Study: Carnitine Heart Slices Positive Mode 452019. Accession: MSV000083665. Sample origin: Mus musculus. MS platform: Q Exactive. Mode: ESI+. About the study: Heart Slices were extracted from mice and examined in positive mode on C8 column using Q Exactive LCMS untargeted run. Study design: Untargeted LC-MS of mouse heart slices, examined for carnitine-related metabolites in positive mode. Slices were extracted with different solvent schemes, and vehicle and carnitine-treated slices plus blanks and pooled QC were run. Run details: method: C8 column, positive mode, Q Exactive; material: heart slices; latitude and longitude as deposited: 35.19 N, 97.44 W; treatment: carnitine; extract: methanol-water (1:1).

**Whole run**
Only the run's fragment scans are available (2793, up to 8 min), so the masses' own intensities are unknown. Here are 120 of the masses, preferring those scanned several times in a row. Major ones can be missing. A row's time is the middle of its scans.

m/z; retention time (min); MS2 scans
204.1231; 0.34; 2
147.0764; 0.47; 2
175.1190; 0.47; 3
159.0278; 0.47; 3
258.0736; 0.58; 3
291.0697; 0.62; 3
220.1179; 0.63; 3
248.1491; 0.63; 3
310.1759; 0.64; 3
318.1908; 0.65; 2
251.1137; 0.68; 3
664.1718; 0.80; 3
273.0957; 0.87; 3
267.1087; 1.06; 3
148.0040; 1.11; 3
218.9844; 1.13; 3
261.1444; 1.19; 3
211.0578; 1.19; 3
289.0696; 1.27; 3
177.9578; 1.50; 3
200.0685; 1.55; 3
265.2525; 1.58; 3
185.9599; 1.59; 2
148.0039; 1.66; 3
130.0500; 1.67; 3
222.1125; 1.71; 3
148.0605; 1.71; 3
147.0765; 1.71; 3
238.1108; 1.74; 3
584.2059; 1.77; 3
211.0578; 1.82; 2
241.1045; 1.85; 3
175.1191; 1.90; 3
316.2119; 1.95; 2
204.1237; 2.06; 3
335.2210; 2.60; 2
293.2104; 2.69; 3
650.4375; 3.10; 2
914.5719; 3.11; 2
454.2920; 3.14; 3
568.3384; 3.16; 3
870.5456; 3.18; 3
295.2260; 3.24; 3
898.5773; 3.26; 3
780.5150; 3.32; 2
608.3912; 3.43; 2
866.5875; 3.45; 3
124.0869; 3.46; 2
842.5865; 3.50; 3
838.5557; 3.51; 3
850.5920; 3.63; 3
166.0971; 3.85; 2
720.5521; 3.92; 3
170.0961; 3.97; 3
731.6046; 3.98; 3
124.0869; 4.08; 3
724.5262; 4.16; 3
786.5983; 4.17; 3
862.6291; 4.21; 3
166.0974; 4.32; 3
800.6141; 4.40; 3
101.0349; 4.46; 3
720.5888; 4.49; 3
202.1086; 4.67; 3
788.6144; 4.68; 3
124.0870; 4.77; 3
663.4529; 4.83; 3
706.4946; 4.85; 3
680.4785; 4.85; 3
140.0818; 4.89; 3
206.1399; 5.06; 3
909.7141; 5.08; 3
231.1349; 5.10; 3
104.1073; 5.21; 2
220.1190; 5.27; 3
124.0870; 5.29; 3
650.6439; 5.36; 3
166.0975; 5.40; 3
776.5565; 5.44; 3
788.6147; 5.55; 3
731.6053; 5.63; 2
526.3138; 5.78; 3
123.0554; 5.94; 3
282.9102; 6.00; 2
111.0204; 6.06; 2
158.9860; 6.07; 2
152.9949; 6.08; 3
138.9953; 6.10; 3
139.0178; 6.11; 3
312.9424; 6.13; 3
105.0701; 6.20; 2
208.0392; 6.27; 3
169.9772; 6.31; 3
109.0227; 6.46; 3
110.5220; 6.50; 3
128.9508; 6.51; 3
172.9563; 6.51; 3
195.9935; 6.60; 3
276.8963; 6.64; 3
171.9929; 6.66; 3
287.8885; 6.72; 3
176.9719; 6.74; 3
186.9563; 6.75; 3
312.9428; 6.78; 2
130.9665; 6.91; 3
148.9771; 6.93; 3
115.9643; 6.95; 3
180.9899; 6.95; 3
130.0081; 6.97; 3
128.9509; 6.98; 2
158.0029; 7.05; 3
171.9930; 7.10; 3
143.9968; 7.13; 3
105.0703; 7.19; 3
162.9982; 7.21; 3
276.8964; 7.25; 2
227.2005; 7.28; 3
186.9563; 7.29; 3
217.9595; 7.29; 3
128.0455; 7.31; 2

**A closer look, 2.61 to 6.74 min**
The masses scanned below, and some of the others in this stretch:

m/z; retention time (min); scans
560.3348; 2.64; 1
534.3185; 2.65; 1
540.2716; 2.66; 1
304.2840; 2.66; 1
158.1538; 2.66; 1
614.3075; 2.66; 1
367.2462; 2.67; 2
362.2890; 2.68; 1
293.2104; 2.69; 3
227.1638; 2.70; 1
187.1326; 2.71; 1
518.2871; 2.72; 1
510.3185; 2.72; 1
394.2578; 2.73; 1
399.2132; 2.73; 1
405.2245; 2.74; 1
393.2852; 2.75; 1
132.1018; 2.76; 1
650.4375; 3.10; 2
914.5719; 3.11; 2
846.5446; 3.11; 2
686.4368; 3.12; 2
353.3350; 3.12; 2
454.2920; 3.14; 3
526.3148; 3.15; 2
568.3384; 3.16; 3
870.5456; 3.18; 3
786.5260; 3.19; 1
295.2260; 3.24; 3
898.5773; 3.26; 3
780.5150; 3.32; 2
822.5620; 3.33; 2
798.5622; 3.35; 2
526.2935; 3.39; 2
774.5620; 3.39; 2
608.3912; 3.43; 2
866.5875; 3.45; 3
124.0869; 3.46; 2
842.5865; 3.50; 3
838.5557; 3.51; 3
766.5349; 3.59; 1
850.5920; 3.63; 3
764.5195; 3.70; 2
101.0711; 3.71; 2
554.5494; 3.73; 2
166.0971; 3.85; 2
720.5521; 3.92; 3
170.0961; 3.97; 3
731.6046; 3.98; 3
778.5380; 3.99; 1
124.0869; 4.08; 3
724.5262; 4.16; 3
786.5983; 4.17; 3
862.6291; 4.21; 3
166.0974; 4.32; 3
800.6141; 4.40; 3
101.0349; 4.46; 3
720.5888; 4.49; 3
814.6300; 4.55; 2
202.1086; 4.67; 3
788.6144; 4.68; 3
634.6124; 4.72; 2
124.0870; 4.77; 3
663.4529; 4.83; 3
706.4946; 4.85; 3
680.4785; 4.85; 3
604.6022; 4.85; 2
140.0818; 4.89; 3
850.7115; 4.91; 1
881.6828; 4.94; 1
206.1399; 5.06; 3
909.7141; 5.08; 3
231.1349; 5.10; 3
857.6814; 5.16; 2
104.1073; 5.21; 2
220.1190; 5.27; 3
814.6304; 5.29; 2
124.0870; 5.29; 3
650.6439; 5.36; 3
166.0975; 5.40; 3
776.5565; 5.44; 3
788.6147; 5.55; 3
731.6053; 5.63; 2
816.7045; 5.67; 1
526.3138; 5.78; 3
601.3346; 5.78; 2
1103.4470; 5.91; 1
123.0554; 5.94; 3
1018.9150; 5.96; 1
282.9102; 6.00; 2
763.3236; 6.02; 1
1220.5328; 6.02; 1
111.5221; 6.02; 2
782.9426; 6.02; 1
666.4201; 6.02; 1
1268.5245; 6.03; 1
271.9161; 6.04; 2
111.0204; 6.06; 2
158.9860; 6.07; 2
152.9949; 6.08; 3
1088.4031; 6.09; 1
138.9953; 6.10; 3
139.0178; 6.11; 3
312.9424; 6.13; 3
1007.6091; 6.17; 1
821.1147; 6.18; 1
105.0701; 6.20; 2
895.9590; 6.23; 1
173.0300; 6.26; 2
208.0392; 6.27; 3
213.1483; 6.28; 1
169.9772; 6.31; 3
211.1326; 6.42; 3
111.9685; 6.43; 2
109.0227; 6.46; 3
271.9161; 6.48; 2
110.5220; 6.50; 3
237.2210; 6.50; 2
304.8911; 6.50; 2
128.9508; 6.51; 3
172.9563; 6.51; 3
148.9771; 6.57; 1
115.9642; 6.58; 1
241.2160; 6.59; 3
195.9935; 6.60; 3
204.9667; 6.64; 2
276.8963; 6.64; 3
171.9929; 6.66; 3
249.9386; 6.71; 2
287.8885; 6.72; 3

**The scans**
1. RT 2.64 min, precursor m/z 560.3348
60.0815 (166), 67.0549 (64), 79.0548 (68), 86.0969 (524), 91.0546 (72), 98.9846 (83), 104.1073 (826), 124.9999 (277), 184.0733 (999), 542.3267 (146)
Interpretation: Likely formula C28H50NO8P ([M+H]+, ion C28H51NO8P+). Class: Glycerophospholipids.
Assigned peaks:
60.0815: C3H10N+
67.0549: C5H7+
79.0548: C6H7+
86.0969: C5H12N+
91.0546: C7H7+
98.9846: H4O4P+
104.1073: C5H14NO+
124.9999: C2H6O4P+
542.3267: C28H49NO7P+ loss of H2O

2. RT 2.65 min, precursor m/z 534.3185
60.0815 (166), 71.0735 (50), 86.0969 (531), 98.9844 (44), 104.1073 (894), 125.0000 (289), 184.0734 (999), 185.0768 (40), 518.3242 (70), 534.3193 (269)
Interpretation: Probably PC 18:2, C26H48NO8P, as [M+H]+.
Assigned peaks:
60.0815: C3H10N+
86.0969: C5H12N+
98.9844: H4O4P+
104.1073: C5H14NO+
125.0000: C2H6O4P+
534.3193: C26H49NO8P+ precursor

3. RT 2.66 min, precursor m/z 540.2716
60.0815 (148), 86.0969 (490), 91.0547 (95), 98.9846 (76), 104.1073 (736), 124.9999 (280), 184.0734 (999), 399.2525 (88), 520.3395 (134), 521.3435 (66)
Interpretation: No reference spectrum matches. Candidate ion formulas, none certain: C27H43NO8P+, score 0.69. The first would be C27H42NO8P as [M+H]+. Under C27H43NO8P+: assigned product ions: 124.9999 C2H6O4P+, 104.1073 C5H14NO+, 98.9846 H4O4P+, 91.0547 C7H7+, 86.0969 C5H12N+, 60.0815 C3H10N+.

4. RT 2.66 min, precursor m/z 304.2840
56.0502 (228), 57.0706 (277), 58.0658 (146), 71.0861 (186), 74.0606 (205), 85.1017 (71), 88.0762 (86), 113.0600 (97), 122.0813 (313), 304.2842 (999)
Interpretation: Likely formula C17H37NO3 ([M+H]+, ion C17H38NO3+). Class: Organonitrogen compounds.
Possible structures for C17H37NO3 [M+H]+ (probability):
N,N-bis(2-hydroxyethyl)tridecan-1-amine oxide, CCCCCCCCCCCCC[N+]([O-])(CCO)CCO: 49%
something else: 51%
Assigned peaks:
56.0502: C3H6N+
57.0706: C4H9+
58.0658: C3H8N+
71.0861: C5H11+
74.0606: C3H8NO+
85.1017: C6H13+
88.0762: C4H10NO+
113.0600: C6H9O2+
122.0813: C4H12NO3+ loss of C13H26
304.2842: C17H38NO3+ precursor

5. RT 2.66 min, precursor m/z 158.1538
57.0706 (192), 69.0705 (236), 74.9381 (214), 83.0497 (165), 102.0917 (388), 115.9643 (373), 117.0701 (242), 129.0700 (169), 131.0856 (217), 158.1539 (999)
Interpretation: Tentative composition C9H20NO+.

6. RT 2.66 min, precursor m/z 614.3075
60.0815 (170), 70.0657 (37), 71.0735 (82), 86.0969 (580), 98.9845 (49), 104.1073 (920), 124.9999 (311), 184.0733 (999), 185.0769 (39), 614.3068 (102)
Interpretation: Tentative composition C30H49NO10P+. Class: Glycerophospholipids.
Assigned peaks:
60.0815: C3H10N+
86.0969: C5H12N+
98.9845: H4O4P+
104.1073: C5H14NO+
124.9999: C2H6O4P+
614.3068: C30H49NO10P+ precursor

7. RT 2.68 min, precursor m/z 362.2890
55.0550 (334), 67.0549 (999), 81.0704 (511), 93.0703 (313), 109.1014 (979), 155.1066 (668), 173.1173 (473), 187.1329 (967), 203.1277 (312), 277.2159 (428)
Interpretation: Likely formula C19H36O5 ([M+NH4]+, ion C19H40NO5+). Class: Fatty Acyls.
Assigned peaks:
55.0550: C4H7+
67.0549: C5H7+
81.0704: C6H9+
93.0703: C7H9+
109.1014: C8H13+
155.1066: C9H15O2+
173.1173: C9H17O3+ loss of C10H23NO2
187.1329: C10H19O3+ loss of C9H21NO2
203.1277: C10H19O4+ loss of C9H21NO
277.2159: C18H29O2+

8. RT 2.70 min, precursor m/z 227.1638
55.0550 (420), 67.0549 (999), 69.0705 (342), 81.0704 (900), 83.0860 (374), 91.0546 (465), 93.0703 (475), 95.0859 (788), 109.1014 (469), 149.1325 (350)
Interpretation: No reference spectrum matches. No formula scored well. Low-mass fragments fit 149.1325 C11H17+, 109.1014 C8H13+, 95.0859 C7H11+, 93.0703 C7H9+, 83.0860 C6H11+, 81.0704 C6H9+, 69.0705 C5H9+, 67.0549 C5H7+, 55.0550 C4H7+.

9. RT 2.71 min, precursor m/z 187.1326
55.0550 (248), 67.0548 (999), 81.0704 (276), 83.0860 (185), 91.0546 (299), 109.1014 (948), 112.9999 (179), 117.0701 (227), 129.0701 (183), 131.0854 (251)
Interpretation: Likely formula C10H18O3 ([M+H]+, ion C10H19O3+).
Assigned peaks:
55.0550: C4H7+ loss of C6H12O3
67.0548: C5H7+ loss of C5H12O3
81.0704: C6H9+ loss of C4H10O3
83.0860: C6H11+ loss of C4H8O3
91.0546: C7H7+
109.1014: C8H13+ loss of C2H6O3
117.0701: C9H9+

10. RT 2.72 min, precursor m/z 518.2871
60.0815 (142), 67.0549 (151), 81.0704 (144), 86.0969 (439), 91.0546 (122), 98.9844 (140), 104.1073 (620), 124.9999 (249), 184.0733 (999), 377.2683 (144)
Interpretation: Tentative composition C23H46NNaO8P+. Another ion of the same compound would help confirm this.
Assigned peaks:
60.0815: C3H10N+
67.0549: C5H7+
81.0704: C6H9+
86.0969: C5H12N+
91.0546: C7H7+
104.1073: C5H14NO+
377.2683: C21H38NaO4+ loss of C2H8NO4P

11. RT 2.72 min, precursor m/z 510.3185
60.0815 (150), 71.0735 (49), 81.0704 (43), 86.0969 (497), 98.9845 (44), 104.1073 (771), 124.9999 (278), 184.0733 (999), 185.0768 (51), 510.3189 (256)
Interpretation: A weak lead: LPC 16:1;O, C24H48NO8P, [M+H]+.
Assigned peaks:
60.0815: C3H10N+
81.0704: C6H9+
86.0969: C5H12N+
98.9845: H4O4P+
104.1073: C5H14NO+
124.9999: C2H6O4P+
510.3189: C24H49NO8P+ precursor

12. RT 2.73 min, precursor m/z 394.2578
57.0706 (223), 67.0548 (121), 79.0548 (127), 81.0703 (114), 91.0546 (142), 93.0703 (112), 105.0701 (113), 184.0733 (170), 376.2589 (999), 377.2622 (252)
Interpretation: Likely formula C22H32O5 ([M+NH4]+, ion C22H36NO5+). Much of the strong signal is not assigned to this ion.

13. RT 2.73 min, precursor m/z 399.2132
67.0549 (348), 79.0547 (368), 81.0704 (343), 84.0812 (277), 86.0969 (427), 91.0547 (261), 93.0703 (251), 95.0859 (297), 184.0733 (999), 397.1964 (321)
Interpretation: Comes out with scan 12, and together they fit one molecule, C22H32O5, as [M+NH4]+ there and [M+Na]+ here. Going by this scan only: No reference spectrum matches. Candidate ion formulas, none certain: C19H31N2O7+, score 0.40. Low-mass fragments fit 95.0859 C7H11+, 93.0703 C7H9+, 91.0547 C7H7+, 86.0969 C5H12N+, 84.0812 C5H10N+, 81.0704 C6H9+, 79.0547 C6H7+, 67.0549 C5H7+. Often a marker: 91.0547 (benzyl or tropylium), 84.0812 (lysine or pipecolate immonium); isomers are possible.

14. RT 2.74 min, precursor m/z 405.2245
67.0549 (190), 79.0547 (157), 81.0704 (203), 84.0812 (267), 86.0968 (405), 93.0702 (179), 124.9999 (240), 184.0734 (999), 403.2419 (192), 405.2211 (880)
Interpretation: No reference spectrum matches. No formula scored well. Low-mass fragments fit 93.0702 C7H9+, 86.0968 C5H12N+, 84.0812 C5H10N+, 81.0704 C6H9+, 79.0547 C6H7+, 67.0549 C5H7+. Often a marker: 84.0812 (lysine or pipecolate immonium); isomers are possible.

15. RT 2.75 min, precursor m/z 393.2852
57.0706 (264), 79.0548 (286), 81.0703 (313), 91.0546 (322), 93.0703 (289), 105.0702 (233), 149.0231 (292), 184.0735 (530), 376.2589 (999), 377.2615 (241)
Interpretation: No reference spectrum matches. No formula scored well. Precursor loses NH3 to 376.2589. Low-mass fragments fit 105.0702 C8H9+, 93.0703 C7H9+, 91.0546 C7H7+, 81.0703 C6H9+, 79.0548 C6H7+, 57.0706 C4H9+. Often a marker: 91.0546 (benzyl or tropylium); isomers are possible.

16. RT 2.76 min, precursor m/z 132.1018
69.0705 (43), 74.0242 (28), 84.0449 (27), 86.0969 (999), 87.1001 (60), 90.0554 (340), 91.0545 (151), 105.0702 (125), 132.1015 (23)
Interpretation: [M+H]+ of C6H13NO2; a weak lead is Leucine, CC(C)CC(N)C(=O)O or something close to it. Class: Carboxylic acids and derivatives.
Assigned peaks:
69.0705: C5H9+ loss of CH5NO2
86.0969: C5H12N+ loss of CH2O2
90.0554: C3H8NO2+ loss of C3H6
132.1015: C6H14NO2+ precursor

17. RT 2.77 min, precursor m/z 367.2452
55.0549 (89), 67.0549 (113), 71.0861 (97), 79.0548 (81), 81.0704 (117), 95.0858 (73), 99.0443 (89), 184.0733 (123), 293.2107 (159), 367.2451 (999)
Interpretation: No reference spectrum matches. No formula scored well. Low-mass fragments fit 99.0443 C5H7O2+, 95.0858 C7H11+, 81.0704 C6H9+, 79.0548 C6H7+, 71.0861 C5H11+, 67.0549 C5H7+, 55.0549 C4H7+.

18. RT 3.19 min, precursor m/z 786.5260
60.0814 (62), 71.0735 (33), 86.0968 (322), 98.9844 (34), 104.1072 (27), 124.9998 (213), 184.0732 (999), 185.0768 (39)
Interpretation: Probably PC 34:4;O2, C42H76NO10P, as [M+H]+.
Assigned peaks:
60.0814: C3H10N+
86.0968: C5H12N+
124.9998: C2H6O4P+

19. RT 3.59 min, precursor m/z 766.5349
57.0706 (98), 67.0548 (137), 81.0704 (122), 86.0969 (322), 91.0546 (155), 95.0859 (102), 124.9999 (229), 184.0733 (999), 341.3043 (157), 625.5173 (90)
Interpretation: Tentative composition C43H77NO8P+. Class: Glycerophospholipids. This scan alone may not settle the call.
Assigned peaks:
57.0706: C4H9+
67.0548: C5H7+
81.0704: C6H9+
86.0969: C5H12N+
91.0546: C7H7+
95.0859: C7H11+
124.9999: C2H6O4P+
341.3043: C21H41O3+

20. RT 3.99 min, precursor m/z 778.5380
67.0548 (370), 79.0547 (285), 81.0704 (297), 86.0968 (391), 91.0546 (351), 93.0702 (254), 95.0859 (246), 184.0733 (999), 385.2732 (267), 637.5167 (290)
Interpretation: Tentative composition C44H77NO8P+.
Assigned peaks:
67.0548: C5H7+
79.0547: C6H7+
81.0704: C6H9+
86.0968: C5H12N+
91.0546: C7H7+
93.0702: C7H9+
95.0859: C7H11+

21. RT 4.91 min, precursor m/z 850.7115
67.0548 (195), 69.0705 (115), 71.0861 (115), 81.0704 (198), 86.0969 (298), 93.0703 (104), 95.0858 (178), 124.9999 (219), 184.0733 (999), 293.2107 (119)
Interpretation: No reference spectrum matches. No formula scored well. Low-mass fragments fit 95.0858 C7H11+, 93.0703 C7H9+, 86.0969 C5H12N+, 81.0704 C6H9+, 71.0861 C5H11+, 69.0705 C5H9+, 67.0548 C5H7+.

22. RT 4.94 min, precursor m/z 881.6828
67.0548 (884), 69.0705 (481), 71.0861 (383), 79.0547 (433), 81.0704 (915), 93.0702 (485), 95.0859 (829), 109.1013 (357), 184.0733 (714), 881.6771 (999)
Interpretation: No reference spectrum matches. No formula scored well. Low-mass fragments fit 109.1013 C8H13+, 95.0859 C7H11+, 93.0702 C7H9+, 81.0704 C6H9+, 79.0547 C6H7+, 71.0861 C5H11+, 69.0705 C5H9+, 67.0548 C5H7+.

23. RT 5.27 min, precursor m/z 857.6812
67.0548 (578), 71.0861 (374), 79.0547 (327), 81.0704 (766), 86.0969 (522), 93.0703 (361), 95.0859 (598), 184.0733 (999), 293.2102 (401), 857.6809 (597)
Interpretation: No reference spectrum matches. No formula scored well. Low-mass fragments fit 95.0859 C7H11+, 93.0703 C7H9+, 86.0969 C5H12N+, 81.0704 C6H9+, 79.0547 C6H7+, 71.0861 C5H11+, 67.0548 C5H7+.

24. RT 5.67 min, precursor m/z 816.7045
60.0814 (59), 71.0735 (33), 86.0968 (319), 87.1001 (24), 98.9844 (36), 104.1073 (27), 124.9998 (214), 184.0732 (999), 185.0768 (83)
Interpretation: A weak lead: SM 42:1;O2, C47H95N2O6P, [M+H]+. The selected precursor is its M+1 isotope peak.

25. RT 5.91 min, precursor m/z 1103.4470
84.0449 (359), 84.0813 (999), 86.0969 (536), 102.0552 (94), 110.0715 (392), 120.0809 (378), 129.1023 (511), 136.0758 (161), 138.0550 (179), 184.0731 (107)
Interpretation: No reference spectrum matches. No formula scored well. Low-mass fragments fit 120.0809 C8H10N+, 110.0715 C5H8N3+, 102.0552 C4H8NO2+, 86.0969 C5H12N+, 84.0813 C5H10N+, 84.0449 C4H6NO+. Often a marker: 120.0809 (phenylalanine immonium), 110.0715 (histidine immonium), 84.0813 (lysine or pipecolate immonium); isomers are possible.

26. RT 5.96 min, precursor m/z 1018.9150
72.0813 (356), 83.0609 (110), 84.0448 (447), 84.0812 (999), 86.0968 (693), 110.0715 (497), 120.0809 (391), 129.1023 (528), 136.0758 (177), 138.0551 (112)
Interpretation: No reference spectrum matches. No formula scored well. Low-mass fragments fit 120.0809 C8H10N+, 110.0715 C5H8N3+, 86.0968 C5H12N+, 84.0812 C5H10N+, 84.0448 C4H6NO+, 83.0609 C4H7N2+, 72.0813 C4H10N+. Often a marker: 120.0809 (phenylalanine immonium), 110.0715 (histidine immonium), 84.0812 (lysine or pipecolate immonium); isomers are possible.

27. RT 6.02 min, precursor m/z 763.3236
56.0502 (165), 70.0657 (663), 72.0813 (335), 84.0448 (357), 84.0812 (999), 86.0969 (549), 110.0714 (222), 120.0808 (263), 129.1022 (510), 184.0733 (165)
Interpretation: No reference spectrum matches. No formula scored well. Low-mass fragments fit 120.0808 C8H10N+, 110.0714 C5H8N3+, 86.0969 C5H12N+, 84.0812 C5H10N+, 84.0448 C4H6NO+, 72.0813 C4H10N+, 70.0657 C4H8N+, 56.0502 C3H6N+. Often a marker: 120.0808 (phenylalanine immonium), 110.0714 (histidine immonium), 84.0812 (lysine or pipecolate immonium); isomers are possible.

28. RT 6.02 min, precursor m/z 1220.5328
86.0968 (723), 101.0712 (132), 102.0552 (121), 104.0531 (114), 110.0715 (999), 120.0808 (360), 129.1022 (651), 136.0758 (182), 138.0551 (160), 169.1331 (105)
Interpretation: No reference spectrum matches. No formula scored well. Low-mass fragments fit 120.0808 C8H10N+, 110.0715 C5H8N3+, 102.0552 C4H8NO2+, 101.0712 C4H9N2O+, 86.0968 C5H12N+. Often a marker: 120.0808 (phenylalanine immonium), 110.0715 (histidine immonium); isomers are possible.

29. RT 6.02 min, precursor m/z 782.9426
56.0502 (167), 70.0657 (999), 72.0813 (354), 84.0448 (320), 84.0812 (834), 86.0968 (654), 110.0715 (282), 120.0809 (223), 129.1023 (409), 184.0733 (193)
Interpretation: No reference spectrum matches. No formula scored well. Low-mass fragments fit 120.0809 C8H10N+, 110.0715 C5H8N3+, 86.0968 C5H12N+, 84.0812 C5H10N+, 84.0448 C4H6NO+, 72.0813 C4H10N+, 70.0657 C4H8N+, 56.0502 C3H6N+. Often a marker: 120.0809 (phenylalanine immonium), 110.0715 (histidine immonium), 84.0812 (lysine or pipecolate immonium); isomers are possible.

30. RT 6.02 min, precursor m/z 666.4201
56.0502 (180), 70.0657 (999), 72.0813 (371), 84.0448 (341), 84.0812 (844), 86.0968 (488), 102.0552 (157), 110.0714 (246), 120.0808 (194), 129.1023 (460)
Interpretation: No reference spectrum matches. No formula scored well. Low-mass fragments fit 120.0808 C8H10N+, 110.0714 C5H8N3+, 102.0552 C4H8NO2+, 86.0968 C5H12N+, 84.0812 C5H10N+, 84.0448 C4H6NO+, 72.0813 C4H10N+, 70.0657 C4H8N+, 56.0502 C3H6N+. Often a marker: 120.0808 (phenylalanine immonium), 110.0714 (histidine immonium), 84.0812 (lysine or pipecolate immonium); isomers are possible.

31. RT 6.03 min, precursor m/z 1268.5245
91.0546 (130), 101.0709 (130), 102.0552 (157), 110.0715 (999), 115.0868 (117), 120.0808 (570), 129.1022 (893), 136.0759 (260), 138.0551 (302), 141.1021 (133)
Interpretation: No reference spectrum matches. No formula scored well. Low-mass fragments fit 120.0808 C8H10N+, 115.0868 C5H11N2O+, 110.0715 C5H8N3+, 102.0552 C4H8NO2+, 101.0709 C4H9N2O+, 91.0546 C7H7+. Often a marker: 120.0808 (phenylalanine immonium), 110.0715 (histidine immonium); isomers are possible.

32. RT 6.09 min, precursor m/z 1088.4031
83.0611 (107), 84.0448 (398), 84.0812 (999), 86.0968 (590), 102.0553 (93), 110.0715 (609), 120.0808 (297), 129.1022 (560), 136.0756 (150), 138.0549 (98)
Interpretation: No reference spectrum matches. No formula scored well. Low-mass fragments fit 120.0808 C8H10N+, 110.0715 C5H8N3+, 102.0553 C4H8NO2+, 86.0968 C5H12N+, 84.0812 C5H10N+, 84.0448 C4H6NO+, 83.0611 C4H7N2+. Often a marker: 120.0808 (phenylalanine immonium), 110.0715 (histidine immonium), 86.0968 (leucine or isoleucine immonium); isomers are possible.

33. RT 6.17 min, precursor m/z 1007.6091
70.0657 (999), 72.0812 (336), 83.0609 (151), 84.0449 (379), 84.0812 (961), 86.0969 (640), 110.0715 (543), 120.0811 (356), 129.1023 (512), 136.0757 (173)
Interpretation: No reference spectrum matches. No formula scored well. Low-mass fragments fit 120.0811 C8H10N+, 110.0715 C5H8N3+, 86.0969 C5H12N+, 84.0812 C5H10N+, 84.0449 C4H6NO+, 83.0609 C4H7N2+, 72.0812 C4H10N+, 70.0657 C4H8N+. Often a marker: 120.0811 (phenylalanine immonium), 110.0715 (histidine immonium), 86.0969 (leucine or isoleucine immonium); isomers are possible.

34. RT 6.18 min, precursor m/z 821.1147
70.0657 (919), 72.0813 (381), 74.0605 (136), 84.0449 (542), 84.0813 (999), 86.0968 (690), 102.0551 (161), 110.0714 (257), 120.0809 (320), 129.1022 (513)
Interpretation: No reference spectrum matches. No formula scored well. Low-mass fragments fit 120.0809 C8H10N+, 110.0714 C5H8N3+, 102.0551 C4H8NO2+, 86.0968 C5H12N+, 84.0813 C5H10N+, 84.0449 C4H6NO+, 74.0605 C3H8NO+, 72.0813 C4H10N+, 70.0657 C4H8N+. Often a marker: 120.0809 (phenylalanine immonium), 110.0714 (histidine immonium), 86.0968 (leucine or isoleucine immonium); isomers are possible.

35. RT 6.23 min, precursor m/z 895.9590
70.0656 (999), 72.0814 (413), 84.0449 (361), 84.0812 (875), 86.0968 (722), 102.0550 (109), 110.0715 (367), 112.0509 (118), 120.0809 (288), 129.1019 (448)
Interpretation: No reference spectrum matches. No formula scored well. Low-mass fragments fit 120.0809 C8H10N+, 112.0509 C4H6N3O+, 110.0715 C5H8N3+, 102.0550 C4H8NO2+, 86.0968 C5H12N+, 84.0812 C5H10N+, 84.0449 C4H6NO+, 72.0814 C4H10N+, 70.0656 C4H8N+. Often a marker: 120.0809 (phenylalanine immonium), 110.0715 (histidine immonium), 84.0812 (lysine or pipecolate immonium); isomers are possible.

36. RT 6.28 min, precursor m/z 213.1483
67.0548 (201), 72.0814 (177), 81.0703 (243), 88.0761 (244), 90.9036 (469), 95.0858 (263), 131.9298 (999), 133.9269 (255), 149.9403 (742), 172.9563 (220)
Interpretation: Tentative composition C12H21O3+. Much of the strong signal is not assigned to this ion.

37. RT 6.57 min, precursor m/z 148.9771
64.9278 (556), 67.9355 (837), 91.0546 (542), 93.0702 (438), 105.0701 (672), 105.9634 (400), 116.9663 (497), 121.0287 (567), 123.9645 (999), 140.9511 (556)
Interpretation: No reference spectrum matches. No formula scored well.

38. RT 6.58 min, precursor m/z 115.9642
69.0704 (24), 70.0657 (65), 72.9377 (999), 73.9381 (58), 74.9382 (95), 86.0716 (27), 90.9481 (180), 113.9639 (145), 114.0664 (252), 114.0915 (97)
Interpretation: Likely inorganic or metal-containing ion. This scan alone may not settle the call.

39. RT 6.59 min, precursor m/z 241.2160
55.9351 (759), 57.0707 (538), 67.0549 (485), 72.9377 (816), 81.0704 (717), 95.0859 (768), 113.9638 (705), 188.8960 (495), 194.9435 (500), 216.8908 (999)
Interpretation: Likely formula C15H28O2 ([M+H]+, ion C15H29O2+). Much of the strong signal is not assigned to this ion.

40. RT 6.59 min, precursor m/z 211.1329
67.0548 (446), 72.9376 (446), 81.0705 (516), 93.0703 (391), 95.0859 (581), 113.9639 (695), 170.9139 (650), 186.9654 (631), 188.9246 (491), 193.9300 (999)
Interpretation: Tentative composition C12H19O3+.

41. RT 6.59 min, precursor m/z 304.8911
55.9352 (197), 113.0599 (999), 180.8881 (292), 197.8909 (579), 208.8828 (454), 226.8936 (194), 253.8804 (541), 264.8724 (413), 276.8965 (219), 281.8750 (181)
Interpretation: Likely inorganic or metal-containing ion.

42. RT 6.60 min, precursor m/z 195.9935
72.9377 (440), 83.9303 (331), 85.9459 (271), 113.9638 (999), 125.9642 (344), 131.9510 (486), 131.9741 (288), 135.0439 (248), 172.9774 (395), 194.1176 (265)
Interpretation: Likely inorganic or metal-containing ion.

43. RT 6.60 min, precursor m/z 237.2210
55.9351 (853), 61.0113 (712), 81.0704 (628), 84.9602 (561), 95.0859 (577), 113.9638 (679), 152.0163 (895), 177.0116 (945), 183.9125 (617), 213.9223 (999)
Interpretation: The ion is C16H29O+. Much of the strong signal is not assigned to this ion.

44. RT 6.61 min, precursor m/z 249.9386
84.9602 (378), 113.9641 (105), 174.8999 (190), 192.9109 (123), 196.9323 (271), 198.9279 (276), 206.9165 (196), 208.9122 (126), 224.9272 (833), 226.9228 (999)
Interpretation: Likely inorganic or metal-containing ion.

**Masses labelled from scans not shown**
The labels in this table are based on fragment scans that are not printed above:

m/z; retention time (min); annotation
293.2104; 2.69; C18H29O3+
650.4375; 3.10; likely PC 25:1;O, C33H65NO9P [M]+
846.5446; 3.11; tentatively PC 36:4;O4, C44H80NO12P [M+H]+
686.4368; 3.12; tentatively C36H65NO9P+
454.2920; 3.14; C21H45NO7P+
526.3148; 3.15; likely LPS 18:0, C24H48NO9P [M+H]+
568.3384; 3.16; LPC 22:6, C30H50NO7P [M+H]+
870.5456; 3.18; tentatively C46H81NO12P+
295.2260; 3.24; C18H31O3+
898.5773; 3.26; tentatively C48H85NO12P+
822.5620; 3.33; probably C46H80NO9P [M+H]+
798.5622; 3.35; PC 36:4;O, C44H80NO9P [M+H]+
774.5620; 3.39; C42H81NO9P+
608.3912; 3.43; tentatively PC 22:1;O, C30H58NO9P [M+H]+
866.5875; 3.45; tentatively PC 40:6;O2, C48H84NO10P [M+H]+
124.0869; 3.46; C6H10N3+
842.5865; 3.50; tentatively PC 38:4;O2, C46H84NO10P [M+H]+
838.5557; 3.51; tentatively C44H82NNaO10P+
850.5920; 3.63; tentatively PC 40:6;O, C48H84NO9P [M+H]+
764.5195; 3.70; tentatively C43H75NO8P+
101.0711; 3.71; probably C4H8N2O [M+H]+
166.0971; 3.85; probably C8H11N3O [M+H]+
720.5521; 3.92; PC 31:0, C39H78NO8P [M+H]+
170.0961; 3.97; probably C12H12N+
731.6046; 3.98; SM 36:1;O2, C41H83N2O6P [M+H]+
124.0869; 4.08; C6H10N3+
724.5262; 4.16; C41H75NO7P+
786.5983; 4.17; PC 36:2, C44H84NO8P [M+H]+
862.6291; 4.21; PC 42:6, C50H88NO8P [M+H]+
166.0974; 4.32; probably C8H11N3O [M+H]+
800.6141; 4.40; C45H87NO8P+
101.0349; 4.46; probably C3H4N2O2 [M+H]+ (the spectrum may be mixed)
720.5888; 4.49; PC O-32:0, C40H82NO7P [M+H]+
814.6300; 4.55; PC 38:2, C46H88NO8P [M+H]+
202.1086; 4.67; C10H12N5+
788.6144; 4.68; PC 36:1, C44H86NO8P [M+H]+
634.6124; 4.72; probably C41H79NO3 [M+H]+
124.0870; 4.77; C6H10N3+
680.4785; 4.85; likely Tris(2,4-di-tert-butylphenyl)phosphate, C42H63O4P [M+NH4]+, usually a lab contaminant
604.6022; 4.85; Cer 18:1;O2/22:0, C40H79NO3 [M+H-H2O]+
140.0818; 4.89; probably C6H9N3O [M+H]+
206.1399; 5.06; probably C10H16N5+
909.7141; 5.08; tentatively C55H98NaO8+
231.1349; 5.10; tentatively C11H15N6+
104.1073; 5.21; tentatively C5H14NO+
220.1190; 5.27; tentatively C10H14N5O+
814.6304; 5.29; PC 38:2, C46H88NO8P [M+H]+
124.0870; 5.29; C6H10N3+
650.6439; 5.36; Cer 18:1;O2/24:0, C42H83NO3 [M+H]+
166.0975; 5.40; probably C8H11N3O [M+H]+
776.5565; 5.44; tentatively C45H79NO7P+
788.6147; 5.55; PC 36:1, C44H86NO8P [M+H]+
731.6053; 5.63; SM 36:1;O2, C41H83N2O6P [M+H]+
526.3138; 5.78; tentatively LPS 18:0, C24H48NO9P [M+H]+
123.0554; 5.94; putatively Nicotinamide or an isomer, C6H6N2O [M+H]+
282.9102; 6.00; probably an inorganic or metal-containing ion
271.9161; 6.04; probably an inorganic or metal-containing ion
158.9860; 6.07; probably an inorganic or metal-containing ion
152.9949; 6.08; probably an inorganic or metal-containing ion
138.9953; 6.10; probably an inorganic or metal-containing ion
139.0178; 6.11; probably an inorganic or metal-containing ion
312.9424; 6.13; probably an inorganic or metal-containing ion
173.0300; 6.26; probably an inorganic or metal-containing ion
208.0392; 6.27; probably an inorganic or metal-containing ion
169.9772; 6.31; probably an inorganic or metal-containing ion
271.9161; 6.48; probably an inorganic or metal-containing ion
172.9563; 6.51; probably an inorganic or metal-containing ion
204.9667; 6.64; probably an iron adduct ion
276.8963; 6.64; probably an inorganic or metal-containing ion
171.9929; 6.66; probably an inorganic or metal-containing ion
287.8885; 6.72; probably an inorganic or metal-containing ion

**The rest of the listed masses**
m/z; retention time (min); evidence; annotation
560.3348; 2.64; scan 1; probably C28H50NO8P [M+H]+
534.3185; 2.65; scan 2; likely PC 18:2, C26H48NO8P [M+H]+
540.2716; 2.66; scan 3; not assigned
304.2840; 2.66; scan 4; probably C17H37NO3 [M+H]+
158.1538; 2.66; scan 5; tentatively C9H20NO+
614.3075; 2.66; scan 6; tentatively C30H49NO10P+
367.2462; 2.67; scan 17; not assigned
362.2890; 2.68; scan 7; probably C19H36O5 [M+NH4]+
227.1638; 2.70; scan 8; not assigned
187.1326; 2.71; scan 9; probably C10H18O3 [M+H]+
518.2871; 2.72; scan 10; tentatively C23H46NNaO8P+
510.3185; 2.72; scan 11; tentatively LPC 16:1;O, C24H48NO8P [M+H]+
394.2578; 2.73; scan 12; probably C22H32O5 [M+NH4]+ (the spectrum may be mixed)
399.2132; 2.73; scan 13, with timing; probably [M+Na]+ of the molecule that gives 394.2578 (C22H32O5)
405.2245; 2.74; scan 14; not assigned
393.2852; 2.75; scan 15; not assigned
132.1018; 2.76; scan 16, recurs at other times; tentatively Leucine or an isomer, C6H13NO2 [M+H]+ (perhaps background, or a peak's tail)
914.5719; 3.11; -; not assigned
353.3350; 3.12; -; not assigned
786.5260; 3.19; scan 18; likely PC 34:4;O2, C42H76NO10P [M+H]+
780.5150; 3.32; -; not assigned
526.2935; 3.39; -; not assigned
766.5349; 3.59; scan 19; tentatively C43H77NO8P+
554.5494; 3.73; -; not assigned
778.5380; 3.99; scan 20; tentatively C44H77NO8P+
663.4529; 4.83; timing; probably [M+H]+ of the molecule that gives 680.4785 (likely Tris(2,4-di-tert-butylphenyl)phosphate), usually a lab contaminant
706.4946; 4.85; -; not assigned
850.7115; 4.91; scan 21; not assigned
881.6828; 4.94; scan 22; not assigned
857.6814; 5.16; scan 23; not assigned
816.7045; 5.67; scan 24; perhaps an isotope peak of C47H96N2O6P+
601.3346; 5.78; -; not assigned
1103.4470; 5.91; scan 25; not assigned
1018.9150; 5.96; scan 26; not assigned
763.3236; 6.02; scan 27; not assigned
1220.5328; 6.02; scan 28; not assigned
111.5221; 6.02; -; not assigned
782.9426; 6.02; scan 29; not assigned
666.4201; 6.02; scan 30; not assigned
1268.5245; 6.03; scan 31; not assigned
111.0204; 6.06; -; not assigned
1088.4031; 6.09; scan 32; not assigned
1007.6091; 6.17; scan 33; not assigned
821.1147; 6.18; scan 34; not assigned
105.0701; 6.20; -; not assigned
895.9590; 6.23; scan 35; not assigned
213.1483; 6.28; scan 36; tentatively C12H21O3+ (the spectrum may be mixed)
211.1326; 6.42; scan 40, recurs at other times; tentatively C12H19O3+ (perhaps background, or a peak's tail)
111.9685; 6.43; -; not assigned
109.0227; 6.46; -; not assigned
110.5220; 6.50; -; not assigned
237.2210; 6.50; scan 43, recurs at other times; probably C16H29O+ (the spectrum may be mixed) (perhaps background, or a peak's tail)
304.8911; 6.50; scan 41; probably an inorganic or metal-containing ion
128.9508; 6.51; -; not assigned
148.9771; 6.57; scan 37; not assigned
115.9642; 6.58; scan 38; probably an inorganic or metal-containing ion
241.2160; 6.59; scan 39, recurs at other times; probably C15H28O2 [M+H]+ (the spectrum may be mixed) (perhaps background, or a peak's tail)
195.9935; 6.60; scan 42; probably an inorganic or metal-containing ion
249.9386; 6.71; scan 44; probably an inorganic or metal-containing ion

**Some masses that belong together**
- At 2.73 min, 2 masses probably come from one molecule, C22H32O5: 394.2578 [M+NH4]+ and 399.2132 [M+Na]+.
- At 4.85 min, 2 masses probably come from one molecule, likely Tris(2,4-di-tert-butylphenyl)phosphate (C42H63O4P), usually a lab contaminant: 680.4785 [M+NH4]+ and 663.4529 [M+H]+.